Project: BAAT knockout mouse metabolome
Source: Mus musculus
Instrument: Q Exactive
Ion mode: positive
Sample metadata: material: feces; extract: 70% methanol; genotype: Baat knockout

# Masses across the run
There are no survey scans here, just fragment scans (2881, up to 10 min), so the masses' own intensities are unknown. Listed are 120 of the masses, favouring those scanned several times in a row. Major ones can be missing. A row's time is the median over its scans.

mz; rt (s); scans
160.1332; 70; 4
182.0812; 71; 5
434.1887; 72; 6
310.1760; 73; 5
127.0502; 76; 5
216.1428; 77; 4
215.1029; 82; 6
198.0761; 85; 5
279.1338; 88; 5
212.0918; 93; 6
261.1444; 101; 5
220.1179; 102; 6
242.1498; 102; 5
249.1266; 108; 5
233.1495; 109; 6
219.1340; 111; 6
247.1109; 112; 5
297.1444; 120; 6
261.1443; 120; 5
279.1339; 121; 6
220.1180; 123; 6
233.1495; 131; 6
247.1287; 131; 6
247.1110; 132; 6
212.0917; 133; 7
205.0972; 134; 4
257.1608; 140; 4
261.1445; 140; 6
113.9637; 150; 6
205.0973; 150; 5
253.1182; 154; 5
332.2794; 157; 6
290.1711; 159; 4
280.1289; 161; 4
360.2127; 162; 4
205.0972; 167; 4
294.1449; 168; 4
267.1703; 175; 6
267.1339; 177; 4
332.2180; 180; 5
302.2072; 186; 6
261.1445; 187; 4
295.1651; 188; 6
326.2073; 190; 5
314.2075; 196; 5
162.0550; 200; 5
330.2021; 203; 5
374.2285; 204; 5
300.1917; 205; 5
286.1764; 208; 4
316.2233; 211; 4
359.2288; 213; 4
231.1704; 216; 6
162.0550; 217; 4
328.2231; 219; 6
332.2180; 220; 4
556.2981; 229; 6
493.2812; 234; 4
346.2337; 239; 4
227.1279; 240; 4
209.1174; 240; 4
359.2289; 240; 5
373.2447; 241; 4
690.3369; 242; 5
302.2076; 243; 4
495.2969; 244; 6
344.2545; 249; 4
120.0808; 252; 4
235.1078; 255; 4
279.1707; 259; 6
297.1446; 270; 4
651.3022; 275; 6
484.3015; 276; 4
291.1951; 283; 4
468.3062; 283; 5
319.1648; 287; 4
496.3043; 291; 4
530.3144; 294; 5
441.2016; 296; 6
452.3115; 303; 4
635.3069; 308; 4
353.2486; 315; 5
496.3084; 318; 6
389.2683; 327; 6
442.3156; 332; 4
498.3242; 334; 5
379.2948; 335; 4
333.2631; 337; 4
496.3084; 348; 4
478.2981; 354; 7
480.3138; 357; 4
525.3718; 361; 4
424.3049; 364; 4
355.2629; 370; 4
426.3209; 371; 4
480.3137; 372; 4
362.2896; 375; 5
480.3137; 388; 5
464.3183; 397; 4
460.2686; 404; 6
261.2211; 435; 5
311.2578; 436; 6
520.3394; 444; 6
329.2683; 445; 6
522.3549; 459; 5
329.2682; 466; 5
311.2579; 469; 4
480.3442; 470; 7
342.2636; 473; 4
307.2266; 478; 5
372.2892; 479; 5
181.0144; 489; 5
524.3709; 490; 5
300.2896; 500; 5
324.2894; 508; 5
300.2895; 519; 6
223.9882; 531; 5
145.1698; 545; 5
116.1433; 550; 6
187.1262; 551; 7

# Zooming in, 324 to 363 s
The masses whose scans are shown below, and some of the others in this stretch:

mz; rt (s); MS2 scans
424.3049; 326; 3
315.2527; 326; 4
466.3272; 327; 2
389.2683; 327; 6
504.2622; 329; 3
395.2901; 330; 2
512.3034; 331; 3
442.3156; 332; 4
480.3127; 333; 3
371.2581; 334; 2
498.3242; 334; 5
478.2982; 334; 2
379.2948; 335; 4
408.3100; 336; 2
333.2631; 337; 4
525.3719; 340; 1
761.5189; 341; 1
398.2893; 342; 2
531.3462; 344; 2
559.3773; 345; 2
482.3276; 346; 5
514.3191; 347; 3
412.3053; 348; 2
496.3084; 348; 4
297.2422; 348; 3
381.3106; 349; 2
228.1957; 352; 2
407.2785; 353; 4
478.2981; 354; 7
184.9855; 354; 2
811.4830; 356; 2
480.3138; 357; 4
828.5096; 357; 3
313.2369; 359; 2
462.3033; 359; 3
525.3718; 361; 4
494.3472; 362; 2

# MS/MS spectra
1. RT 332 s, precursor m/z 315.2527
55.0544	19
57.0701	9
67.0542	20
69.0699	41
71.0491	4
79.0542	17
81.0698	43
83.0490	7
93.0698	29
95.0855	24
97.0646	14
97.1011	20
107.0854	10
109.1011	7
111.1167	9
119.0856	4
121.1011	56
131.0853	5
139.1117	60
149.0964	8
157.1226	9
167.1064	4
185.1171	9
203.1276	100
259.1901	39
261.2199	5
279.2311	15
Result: Likely Dibutyl sebacate, CCCCOC(=O)CCCCCCCCC(=O)OCCCC (C18H34O4, [M+H]+). Estimated probability 0.86. Class: Fatty Acyls.
Structure candidates for C18H34O4 [M+H]+, most likely first: 0.86 Dibutyl sebacate, CCCCOC(=O)CCCCCCCCC(=O)OCCCC | 0.14 none of these
Assigned peaks: m/z 55.0544 C4H7+ | m/z 57.0701 C4H9+ from *CCCC | m/z 67.0542 C5H7+ | m/z 69.0699 C5H9+ | m/z 71.0491 C4H7O+ | m/z 79.0542 C6H7+ | m/z 81.0698 C6H9+ | m/z 83.0490 C5H7O+ | m/z 93.0698 C7H9+ | m/z 95.0855 C7H11+ | m/z 97.0646 C6H9O+ | m/z 97.1011 C7H13+ | m/z 107.0854 C8H11+ | m/z 109.1011 C8H13+ | m/z 111.1167 C8H15+ | m/z 119.0856 C9H11+ | m/z 121.1011 C9H13+ | m/z 131.0853 C10H11+ | m/z 139.1117 C9H15O+ | m/z 149.0964 C10H13O+ | m/z 157.1226 C9H17O2+ from *CCCCC(=O)OCCCC | m/z 167.1064 C10H15O2+ | m/z 185.1171 C10H17O3+ | m/z 203.1276 C10H19O4+ | m/z 259.1901 C14H27O4+ from *OC(=O)CCCCCCCCC(=O)OCCCC | m/z 279.2311 C18H31O2+ loss of 2 H2O

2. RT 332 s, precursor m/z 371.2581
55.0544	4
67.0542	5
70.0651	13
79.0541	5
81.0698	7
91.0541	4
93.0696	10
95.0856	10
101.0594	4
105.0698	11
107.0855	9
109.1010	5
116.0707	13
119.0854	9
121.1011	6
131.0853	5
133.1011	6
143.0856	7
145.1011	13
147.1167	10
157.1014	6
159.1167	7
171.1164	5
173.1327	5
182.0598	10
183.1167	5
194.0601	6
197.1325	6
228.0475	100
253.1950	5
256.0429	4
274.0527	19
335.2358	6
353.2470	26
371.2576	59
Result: Mass differences fit H2O to 353.2470. By mass alone: 159.1167 C12H15+, 157.1014 C12H13+, 147.1167 C11H15+, 145.1011 C11H13+, 143.0856 C11H11+, 133.1011 C10H13+, 131.0853 C10H11+, 121.1011 C9H13+, 119.0854 C9H11+, 116.0707 C5H10NO2+, 107.0855 C8H11+, 105.0698 C8H9+, 95.0856 C7H11+, 93.0696 C7H9+, 81.0698 C6H9+, 79.0541 C6H7+, 70.0651 C4H8N+, 67.0542 C5H7+. Formula: undetermined. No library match.

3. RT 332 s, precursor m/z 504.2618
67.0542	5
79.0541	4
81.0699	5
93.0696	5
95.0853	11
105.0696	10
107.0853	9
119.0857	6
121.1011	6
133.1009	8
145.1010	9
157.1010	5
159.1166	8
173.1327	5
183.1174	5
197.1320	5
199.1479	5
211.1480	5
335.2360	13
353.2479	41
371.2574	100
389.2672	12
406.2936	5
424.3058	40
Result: Composition C24H42NO8S+; not identified further. Much of the strong signal is not assigned to this ion.

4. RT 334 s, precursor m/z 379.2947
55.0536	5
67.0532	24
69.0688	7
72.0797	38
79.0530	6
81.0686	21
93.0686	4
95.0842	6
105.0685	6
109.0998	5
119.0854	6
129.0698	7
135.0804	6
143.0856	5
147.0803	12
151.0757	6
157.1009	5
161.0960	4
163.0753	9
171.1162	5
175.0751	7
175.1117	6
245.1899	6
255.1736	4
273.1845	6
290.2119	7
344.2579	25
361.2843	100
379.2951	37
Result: Likely formula C22H38N2O3 ([M+H]+, ion C22H39N2O3+). Estimated probability 0.74.
Assigned peaks: m/z 55.0536 C4H7+ | m/z 67.0532 C5H7+ | m/z 69.0688 C5H9+ | m/z 119.0854 C9H11+ | m/z 129.0698 C10H9+ | m/z 135.0804 C9H11O+ | m/z 143.0856 C11H11+ | m/z 147.0803 C10H11O+ | m/z 151.0757 C9H11O2+ | m/z 157.1009 C12H13+ | m/z 161.0960 C11H13O+ | m/z 163.0753 C10H11O2+ | m/z 171.1162 C13H15+ | m/z 175.0751 C11H11O2+ | m/z 175.1117 C12H15O+ | m/z 245.1899 C17H25O+ | m/z 290.2119 C18H28NO2+ loss of C4H11NO | m/z 344.2579 C22H34NO2+ loss of H2O + NH3 | m/z 361.2843 C22H37N2O2+ loss of H2O | m/z 379.2951 C22H39N2O3+ (precursor)

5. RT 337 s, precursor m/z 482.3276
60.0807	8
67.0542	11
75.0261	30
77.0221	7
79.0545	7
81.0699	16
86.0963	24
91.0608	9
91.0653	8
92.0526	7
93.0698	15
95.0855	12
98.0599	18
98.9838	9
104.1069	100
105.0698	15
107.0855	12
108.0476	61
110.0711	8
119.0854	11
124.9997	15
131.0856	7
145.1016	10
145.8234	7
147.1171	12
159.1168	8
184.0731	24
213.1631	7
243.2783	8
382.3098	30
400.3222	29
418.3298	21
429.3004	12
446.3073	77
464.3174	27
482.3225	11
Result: Tentative composition C27H48NO4S+. This scan alone may not settle the call. Estimated probability 0.68.
Structure candidates for C27H47NO4S [M+H]+, most likely first: 0.17 CC(CCC(=O)NCCS(C)=O)C1CCC2C3C(O)CC4CC(O)CCC4(C)C3CCC12C | 0.07 CC(CCC(=O)NCCS(C)=O)C1CCC2C3CCC4CC(O)CCC4(C)C3CC(O)C12C | 0.04 CC(CCC(=O)NCCS(C)=O)C1CCC2C3CC(O)C4CC(O)CCC4(C)C3CCC12C (in silico) | 0.72 none of these
Assigned peaks: m/z 60.0807 C3H10N+ | m/z 67.0542 C5H7+ | m/z 75.0261 C3H7S+ | m/z 79.0545 C6H7+ | m/z 81.0699 C6H9+ | m/z 86.0963 C5H12N+ | m/z 92.0526 C3H10NS+ | m/z 93.0698 C7H9+ | m/z 95.0855 C7H11+ | m/z 98.0599 C5H8NO+ | m/z 104.1069 C5H14NO+ | m/z 105.0698 C8H9+ | m/z 107.0855 C8H11+ | m/z 108.0476 C3H10NOS+ | m/z 119.0854 C9H11+ | m/z 131.0856 C10H11+ | m/z 145.1016 C11H13+ | m/z 147.1171 C11H15+ | m/z 159.1168 C12H15+ | m/z 213.1631 C16H21+ | m/z 382.3098 C26H40NO+ | m/z 446.3073 C27H44NO2S+ loss of 2 H2O

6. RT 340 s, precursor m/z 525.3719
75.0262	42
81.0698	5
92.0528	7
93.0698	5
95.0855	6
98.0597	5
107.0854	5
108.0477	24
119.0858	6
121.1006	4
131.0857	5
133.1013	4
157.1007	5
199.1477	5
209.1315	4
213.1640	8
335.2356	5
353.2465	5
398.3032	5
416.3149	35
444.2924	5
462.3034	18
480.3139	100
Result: Tentative composition C29H53N2O4S+. Another ion of the same compound would help confirm this. Estimated probability 0.56.
Assigned peaks: m/z 75.0262 C3H7S+ | m/z 81.0698 C6H9+ | m/z 92.0528 C3H10NS+ | m/z 93.0698 C7H9+ | m/z 95.0855 C7H11+ | m/z 98.0597 C5H8NO+ | m/z 107.0854 C8H11+ | m/z 108.0477 C3H10NOS+ | m/z 119.0858 C9H11+ | m/z 121.1006 C9H13+ | m/z 131.0857 C10H11+ | m/z 133.1013 C10H13+ | m/z 157.1007 C12H13+ | m/z 199.1477 C15H19+ | m/z 213.1640 C16H21+ | m/z 335.2356 C16H35N2O3S+ | m/z 353.2465 C16H37N2O4S+ | m/z 416.3149 C26H42NO3+ | m/z 444.2924 C27H42NO2S+ | m/z 462.3034 C27H44NO3S+ | m/z 480.3139 C27H46NO4S+ loss of C2H7N

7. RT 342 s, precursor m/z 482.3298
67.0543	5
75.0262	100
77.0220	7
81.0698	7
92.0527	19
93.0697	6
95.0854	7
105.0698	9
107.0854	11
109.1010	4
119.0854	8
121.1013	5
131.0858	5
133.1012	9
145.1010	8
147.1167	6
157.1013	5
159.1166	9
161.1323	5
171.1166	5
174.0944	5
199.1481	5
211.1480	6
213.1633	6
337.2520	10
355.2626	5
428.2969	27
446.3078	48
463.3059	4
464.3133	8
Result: Tentatively CSCCNC(=O)CCC(C)C1CCC2C3C(O)C(O)C4CC(O)CCC4(C)C3CCC12C (C27H47NO4S, [M+H]+). Estimated probability 0.55. Class: Steroids and steroid derivatives.
Structure candidates for C27H47NO4S [M+H]+, most likely first: 0.55 CSCCNC(=O)CCC(C)C1CCC2C3C(O)C(O)C4CC(O)CCC4(C)C3CCC12C | 0.17 CSCCNC(=O)CCC(C)C1CCC2C3C(O)CC4CC(O)CCC4(C)C3CC(O)C12C | 0.28 none of these
Assigned peaks: m/z 67.0543 C5H7+ | m/z 75.0262 C3H7S+ | m/z 81.0698 C6H9+ | m/z 92.0527 C3H10NS+ | m/z 93.0697 C7H9+ | m/z 95.0854 C7H11+ | m/z 105.0698 C8H9+ | m/z 107.0854 C8H11+ | m/z 109.1010 C8H13+ | m/z 119.0854 C9H11+ | m/z 121.1013 C9H13+ | m/z 131.0858 C10H11+ | m/z 133.1012 C10H13+ | m/z 145.1010 C11H13+ | m/z 147.1167 C11H15+ | m/z 157.1013 C12H13+ | m/z 159.1166 C12H15+ | m/z 161.1323 C12H17+ | m/z 171.1166 C13H15+ | m/z 174.0944 C8H16NOS+ | m/z 199.1481 C15H19+ | m/z 211.1480 C16H19+ | m/z 213.1633 C16H21+ | m/z 337.2520 C24H33O+ | m/z 355.2626 C24H35O2+ | m/z 428.2969 C27H42NOS+ loss of 3 H2O | m/z 446.3078 C27H44NO2S+ loss of 2 H2O

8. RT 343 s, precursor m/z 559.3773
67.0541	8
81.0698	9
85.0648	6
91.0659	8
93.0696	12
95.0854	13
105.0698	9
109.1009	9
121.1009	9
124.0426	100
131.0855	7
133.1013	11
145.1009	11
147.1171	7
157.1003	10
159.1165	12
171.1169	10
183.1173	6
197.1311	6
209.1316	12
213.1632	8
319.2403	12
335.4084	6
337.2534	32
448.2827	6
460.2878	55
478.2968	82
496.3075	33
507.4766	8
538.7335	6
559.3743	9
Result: Likely formula C29H51NO6S ([M+NH4]+, ion C29H55N2O6S+). Estimated probability 0.87. Class: Steroids and steroid derivatives.
Assigned peaks: m/z 67.0541 C5H7+ | m/z 81.0698 C6H9+ | m/z 85.0648 C5H9O+ | m/z 93.0696 C7H9+ | m/z 95.0854 C7H11+ | m/z 105.0698 C8H9+ | m/z 109.1009 C8H13+ | m/z 121.1009 C9H13+ | m/z 124.0426 C3H10NO2S+ | m/z 131.0855 C10H11+ | m/z 133.1013 C10H13+ | m/z 145.1009 C11H13+ | m/z 147.1171 C11H15+ | m/z 157.1003 C12H13+ | m/z 159.1165 C12H15+ | m/z 171.1169 C13H15+ | m/z 183.1173 C14H15+ | m/z 213.1632 C16H21+ | m/z 319.2403 C16H35N2O2S+ | m/z 460.2878 C27H42NO3S+ | m/z 478.2968 C27H44NO4S+ | m/z 496.3075 C27H46NO5S+ | m/z 559.3743 C29H55N2O6S+ (precursor)

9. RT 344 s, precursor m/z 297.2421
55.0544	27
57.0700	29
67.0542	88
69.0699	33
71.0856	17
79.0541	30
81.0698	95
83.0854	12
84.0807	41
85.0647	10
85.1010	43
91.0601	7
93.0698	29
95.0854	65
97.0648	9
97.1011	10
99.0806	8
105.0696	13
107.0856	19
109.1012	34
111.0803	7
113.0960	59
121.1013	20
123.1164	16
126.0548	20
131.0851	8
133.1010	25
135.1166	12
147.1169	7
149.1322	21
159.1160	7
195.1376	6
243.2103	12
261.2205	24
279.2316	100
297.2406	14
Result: Mass differences fit H2O to 279.2316, 2 H2O to 261.2205, 3 H2O to 243.2103. By mass alone: 149.1322 C11H17+, 135.1166 C10H15+, 123.1164 C9H15+, 121.1013 C9H13+, 113.0960 C7H13O+, 111.0803 C7H11O+, 109.1012 C8H13+, 107.0856 C8H11+, 99.0806 C6H11O+, 97.1011 C7H13+, 97.0648 C6H9O+, 95.0854 C7H11+, 93.0698 C7H9+, 85.1010 C6H13+, 85.0647 C5H9O+, 84.0807 C5H10N+, 83.0854 C6H11+, 81.0698 C6H9+, 79.0541 C6H7+, 71.0856 C5H11+, 69.0699 C5H9+, 67.0542 C5H7+, 57.0700 C4H9+, 55.0544 C4H7+. Formula: undetermined. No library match.

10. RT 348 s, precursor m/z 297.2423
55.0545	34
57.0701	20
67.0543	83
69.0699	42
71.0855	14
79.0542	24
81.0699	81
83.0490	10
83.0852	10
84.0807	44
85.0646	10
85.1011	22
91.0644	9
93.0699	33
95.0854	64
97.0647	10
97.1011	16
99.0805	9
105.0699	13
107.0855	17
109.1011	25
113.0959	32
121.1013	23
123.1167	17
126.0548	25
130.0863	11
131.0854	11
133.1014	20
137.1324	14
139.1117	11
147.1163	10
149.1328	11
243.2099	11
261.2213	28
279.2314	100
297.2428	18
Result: Mass differences fit H2O to 279.2314, 2 H2O to 261.2213, 3 H2O to 243.2099. By mass alone: 149.1328 C11H17+, 139.1117 C9H15O+, 137.1324 C10H17+, 123.1167 C9H15+, 121.1013 C9H13+, 113.0959 C7H13O+, 109.1011 C8H13+, 107.0855 C8H11+, 99.0805 C6H11O+, 97.1011 C7H13+, 97.0647 C6H9O+, 95.0854 C7H11+, 93.0699 C7H9+, 85.1011 C6H13+, 85.0646 C5H9O+, 84.0807 C5H10N+, 83.0852 C6H11+, 83.0490 C5H7O+, 81.0699 C6H9+, 79.0542 C6H7+, 71.0855 C5H11+, 69.0699 C5H9+, 67.0543 C5H7+, 57.0701 C4H9+, 55.0545 C4H7+. Formula: undetermined. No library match.

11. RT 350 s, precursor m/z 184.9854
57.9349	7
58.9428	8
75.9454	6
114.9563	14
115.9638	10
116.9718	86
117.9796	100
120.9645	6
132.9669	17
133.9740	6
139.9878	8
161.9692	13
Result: Likely inorganic or metal-containing ion. Estimated probability 0.80.

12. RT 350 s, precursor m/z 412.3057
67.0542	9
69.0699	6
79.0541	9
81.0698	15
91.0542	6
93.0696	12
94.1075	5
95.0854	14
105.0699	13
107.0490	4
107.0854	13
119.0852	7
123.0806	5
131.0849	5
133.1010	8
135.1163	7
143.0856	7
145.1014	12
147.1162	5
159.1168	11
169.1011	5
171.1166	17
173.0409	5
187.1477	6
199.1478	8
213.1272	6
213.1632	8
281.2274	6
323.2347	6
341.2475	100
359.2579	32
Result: Tentatively Norcholic acid, CC(CC(=O)O)C1CCC2C3C(O)CC4CC(O)CCC4(C)C3CC(O)C12C (C23H38O5, [M+NH4]+). Estimated probability 0.51. Class: Steroids and steroid derivatives.
Structure candidates for C23H38O5 [M+NH4]+, most likely first: 0.51 Norcholic acid, CC(CC(=O)O)C1CCC2C3C(O)CC4CC(O)CCC4(C)C3CC(O)C12C | 0.08 CC(CCC(=O)O)C1CCC2C1C(O)CC1C2C(O)CC2CC(O)CCC21C | 0.05 CC(CCC(=O)O)C1CCC2C3C(O)CC4CC(O)CCC4C3CC(O)C12C | 0.04 Noravicholic acid, CC(CC(=O)O)C1C(O)CC2C3C(O)CC4CC(O)CCC4(C)C3CCC21C | 0.04 CC(CCC(=O)O)C1C(O)CC2C1CCC1C2C(O)CC2CC(O)CCC21C | 0.28 none of these
Assigned peaks: m/z 67.0542 C5H7+ | m/z 69.0699 C5H9+ | m/z 79.0541 C6H7+ | m/z 81.0698 C6H9+ | m/z 91.0542 C7H7+ | m/z 93.0696 C7H9+ | m/z 95.0854 C7H11+ | m/z 105.0699 C8H9+ | m/z 107.0490 C7H7O+ | m/z 107.0854 C8H11+ | m/z 119.0852 C9H11+ | m/z 123.0806 C8H11O+ | m/z 131.0849 C10H11+ | m/z 133.1010 C10H13+ | m/z 135.1163 C10H15+ | m/z 143.0856 C11H11+ | m/z 145.1014 C11H13+ | m/z 147.1162 C11H15+ | m/z 159.1168 C12H15+ | m/z 169.1011 C13H13+ | m/z 171.1166 C13H15+ | m/z 187.1477 C14H19+ | m/z 199.1478 C15H19+ | m/z 213.1272 C15H17O+ | m/z 213.1632 C16H21+ | m/z 341.2475 C23H33O2+ | m/z 359.2579 C23H35O3+ loss of 2 H2O + NH3

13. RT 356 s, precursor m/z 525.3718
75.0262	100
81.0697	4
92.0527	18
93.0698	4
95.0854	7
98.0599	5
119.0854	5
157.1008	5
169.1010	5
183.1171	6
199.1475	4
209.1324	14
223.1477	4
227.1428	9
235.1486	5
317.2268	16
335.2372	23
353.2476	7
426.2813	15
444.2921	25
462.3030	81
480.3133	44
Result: Mass differences fit C2H7N to 480.3133. Tentative formulas, best first: C29H53N2O4S+, score 0.52. If C29H53N2O4S+: assigned product ions: 480.3133 C27H46NO4S+, 462.3030 C27H44NO3S+, 444.2921 C27H42NO2S+, 426.2813 C27H40NOS+, 353.2476 C16H37N2O4S+, 235.1486 C18H19+, 227.1428 C16H19O+, 199.1475 C15H19+, 183.1171 C14H15+, 169.1010 C13H13+, 157.1008 C12H13+, 119.0854 C9H11+, 98.0599 C5H8NO+, 95.0854 C7H11+, 93.0698 C7H9+, 92.0527 C3H10NS+, 81.0697 C6H9+, 75.0262 C3H7S+. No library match.

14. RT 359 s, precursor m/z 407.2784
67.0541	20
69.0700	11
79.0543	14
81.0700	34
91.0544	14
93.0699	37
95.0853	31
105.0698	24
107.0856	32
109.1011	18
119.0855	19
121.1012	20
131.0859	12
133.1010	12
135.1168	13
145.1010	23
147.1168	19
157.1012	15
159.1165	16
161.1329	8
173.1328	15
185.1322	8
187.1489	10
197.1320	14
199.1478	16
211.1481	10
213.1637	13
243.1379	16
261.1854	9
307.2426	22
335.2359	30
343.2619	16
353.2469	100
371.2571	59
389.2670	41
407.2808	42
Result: Likely formula C24H38O5 ([M+H]+, ion C24H39O5+). Estimated probability 0.85. Class: Steroids and steroid derivatives.
Structure candidates for C24H38O5 [M+H]+, most likely first: 0.05 CC(CCC(=O)O)C1CCC2C3C(=O)C(O)C4CC(O)CCC4(C)C3CCC12C | 0.04 3alpha,12beta-Dihydroxy-11-oxo-5beta-cholan-24-oic Acid, CC(CCC(=O)O)C1CCC2C3CCC4CC(O)CCC4(C)C3C(=O)C(O)C12C | 0.03 CC(CCC(=O)O)C1CCC2C3C(=O)CC4CC(O)CCC4(C)C3C(O)CC12C | 0.03 CC12CCC(O)CC1C(=O)CC1C2CCC2(C)C(C(CO)CCC(=O)O)CCC12 (in silico) | 0.85 none of these
Assigned peaks: m/z 67.0541 C5H7+ | m/z 69.0700 C5H9+ | m/z 79.0543 C6H7+ | m/z 81.0700 C6H9+ | m/z 91.0544 C7H7+ | m/z 93.0699 C7H9+ | m/z 95.0853 C7H11+ | m/z 105.0698 C8H9+ | m/z 107.0856 C8H11+ | m/z 109.1011 C8H13+ | m/z 119.0855 C9H11+ | m/z 121.1012 C9H13+ | m/z 131.0859 C10H11+ | m/z 133.1010 C10H13+ | m/z 135.1168 C10H15+ | m/z 145.1010 C11H13+ | m/z 147.1168 C11H15+ | m/z 157.1012 C12H13+ | m/z 159.1165 C12H15+ | m/z 161.1329 C12H17+ | m/z 173.1328 C13H17+ | m/z 185.1322 C14H17+ | m/z 187.1489 C14H19+ | m/z 197.1320 C15H17+ | m/z 199.1478 C15H19+ | m/z 211.1481 C16H19+ | m/z 213.1637 C16H21+ | m/z 261.1854 C17H25O2+ | m/z 307.2426 C23H31+ | m/z 335.2359 C24H31O+ | m/z 343.2619 C23H35O2+ loss of CH2O2 + H2O | m/z 353.2469 C24H33O2+ loss of 3 H2O | m/z 371.2571 C24H35O3+ loss of 2 H2O | m/z 407.2808 C24H39O5+ (precursor)

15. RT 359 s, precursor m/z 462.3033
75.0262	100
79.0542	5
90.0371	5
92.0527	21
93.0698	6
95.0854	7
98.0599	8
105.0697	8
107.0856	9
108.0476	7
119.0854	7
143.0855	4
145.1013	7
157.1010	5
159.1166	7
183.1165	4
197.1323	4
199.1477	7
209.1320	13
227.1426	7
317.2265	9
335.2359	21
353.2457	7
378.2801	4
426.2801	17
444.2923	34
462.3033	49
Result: Tentative composition C27H44NO3S+. Estimated probability 0.51.
Assigned peaks: m/z 75.0262 C3H7S+ | m/z 79.0542 C6H7+ | m/z 90.0371 C3H8NS+ | m/z 92.0527 C3H10NS+ | m/z 93.0698 C7H9+ | m/z 95.0854 C7H11+ | m/z 98.0599 C5H8NO+ | m/z 105.0697 C8H9+ | m/z 107.0856 C8H11+ | m/z 108.0476 C3H10NOS+ | m/z 119.0854 C9H11+ | m/z 143.0855 C11H11+ | m/z 145.1013 C11H13+ | m/z 157.1010 C12H13+ | m/z 159.1166 C12H15+ | m/z 183.1165 C14H15+ | m/z 197.1323 C15H17+ | m/z 199.1477 C15H19+ | m/z 209.1320 C16H17+ | m/z 227.1426 C16H19O+ | m/z 317.2265 C24H29+ | m/z 335.2359 C24H31O+ | m/z 378.2801 C26H36NO+ | m/z 444.2923 C27H42NO2S+ loss of H2O | m/z 462.3033 C27H44NO3S+ (precursor)

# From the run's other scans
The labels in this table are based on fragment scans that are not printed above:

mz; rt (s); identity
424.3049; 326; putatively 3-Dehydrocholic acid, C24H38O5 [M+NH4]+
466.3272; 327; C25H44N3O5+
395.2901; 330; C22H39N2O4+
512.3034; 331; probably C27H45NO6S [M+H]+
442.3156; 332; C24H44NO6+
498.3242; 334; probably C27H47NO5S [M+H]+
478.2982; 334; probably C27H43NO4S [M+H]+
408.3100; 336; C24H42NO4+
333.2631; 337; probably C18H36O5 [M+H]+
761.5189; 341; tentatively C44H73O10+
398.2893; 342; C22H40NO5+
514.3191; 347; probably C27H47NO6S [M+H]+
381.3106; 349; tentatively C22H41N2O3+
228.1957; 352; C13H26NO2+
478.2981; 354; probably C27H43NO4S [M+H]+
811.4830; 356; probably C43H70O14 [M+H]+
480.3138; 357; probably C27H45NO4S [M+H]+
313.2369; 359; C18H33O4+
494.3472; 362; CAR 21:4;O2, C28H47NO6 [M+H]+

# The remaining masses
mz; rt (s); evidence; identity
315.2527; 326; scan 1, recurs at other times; likely Dibutyl sebacate, C18H34O4 [M+H]+, usually a lab contaminant (perhaps background, or a peak's tail)
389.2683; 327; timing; probably [M+H-H2O]+ of the molecule that gives 424.3049 (putatively 3-Dehydrocholic acid)
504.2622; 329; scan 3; probably C24H42NO8S+ (the spectrum may be mixed)
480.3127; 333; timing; probably [M+H-H2O]+ of the molecule that gives 498.3242 (C27H47NO5S)
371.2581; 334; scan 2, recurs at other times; unknown (perhaps background, or a peak's tail)
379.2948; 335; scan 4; probably C22H38N2O3 [M+H]+
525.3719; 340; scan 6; tentatively C29H53N2O4S+
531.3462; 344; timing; probably [M+NH4]+ of the molecule that gives 514.3191 (C27H47NO6S)
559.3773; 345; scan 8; probably C29H51NO6S [M+NH4]+
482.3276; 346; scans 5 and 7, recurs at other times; tentatively CSCCNC(=O)CCC(C)C1CCC2C3C(O)C(O)C4CC(O)CCC4(C)C3CCC12C, C27H47NO4S [M+H]+ (perhaps background, or a peak's tail)
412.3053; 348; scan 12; tentatively Norcholic acid, C23H38O5 [M+NH4]+
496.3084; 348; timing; probably [M+H-H2O]+ of the molecule that gives 514.3191 (C27H47NO6S)
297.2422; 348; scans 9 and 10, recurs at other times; unknown (perhaps background, or a peak's tail)
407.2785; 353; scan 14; probably C24H38O5 [M+H]+
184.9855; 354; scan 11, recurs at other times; probably an inorganic or metal-containing ion (perhaps background, or a peak's tail)
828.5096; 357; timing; probably [M+NH4]+ of the molecule that gives 811.4830 (C43H70O14)
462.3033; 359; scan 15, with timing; probably [M+H-H2O]+ of the molecule that gives 480.3138 (C27H45NO4S)
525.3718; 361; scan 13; unknown

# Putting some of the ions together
- At 326 s, 2 masses probably come from one molecule, putatively 3-Dehydrocholic acid (C24H38O5): 424.3049 [M+NH4]+ and 389.2683 [M+H-H2O]+.
- At 334 s, 2 masses probably come from one molecule, C27H47NO5S: 498.3242 [M+H]+ and 480.3127 [M+H-H2O]+.
- At 347 s, 3 masses probably come from one molecule, C27H47NO6S: 514.3191 [M+H]+, 531.3462 [M+NH4]+ and 496.3084 [M+H-H2O]+.
- At 356 s, 2 masses probably come from one molecule, C43H70O14: 811.4830 [M+H]+ and 828.5096 [M+NH4]+.
- At 357 s, 2 masses probably come from one molecule, C27H45NO4S: 480.3138 [M+H]+ and 462.3033 [M+H-H2O]+.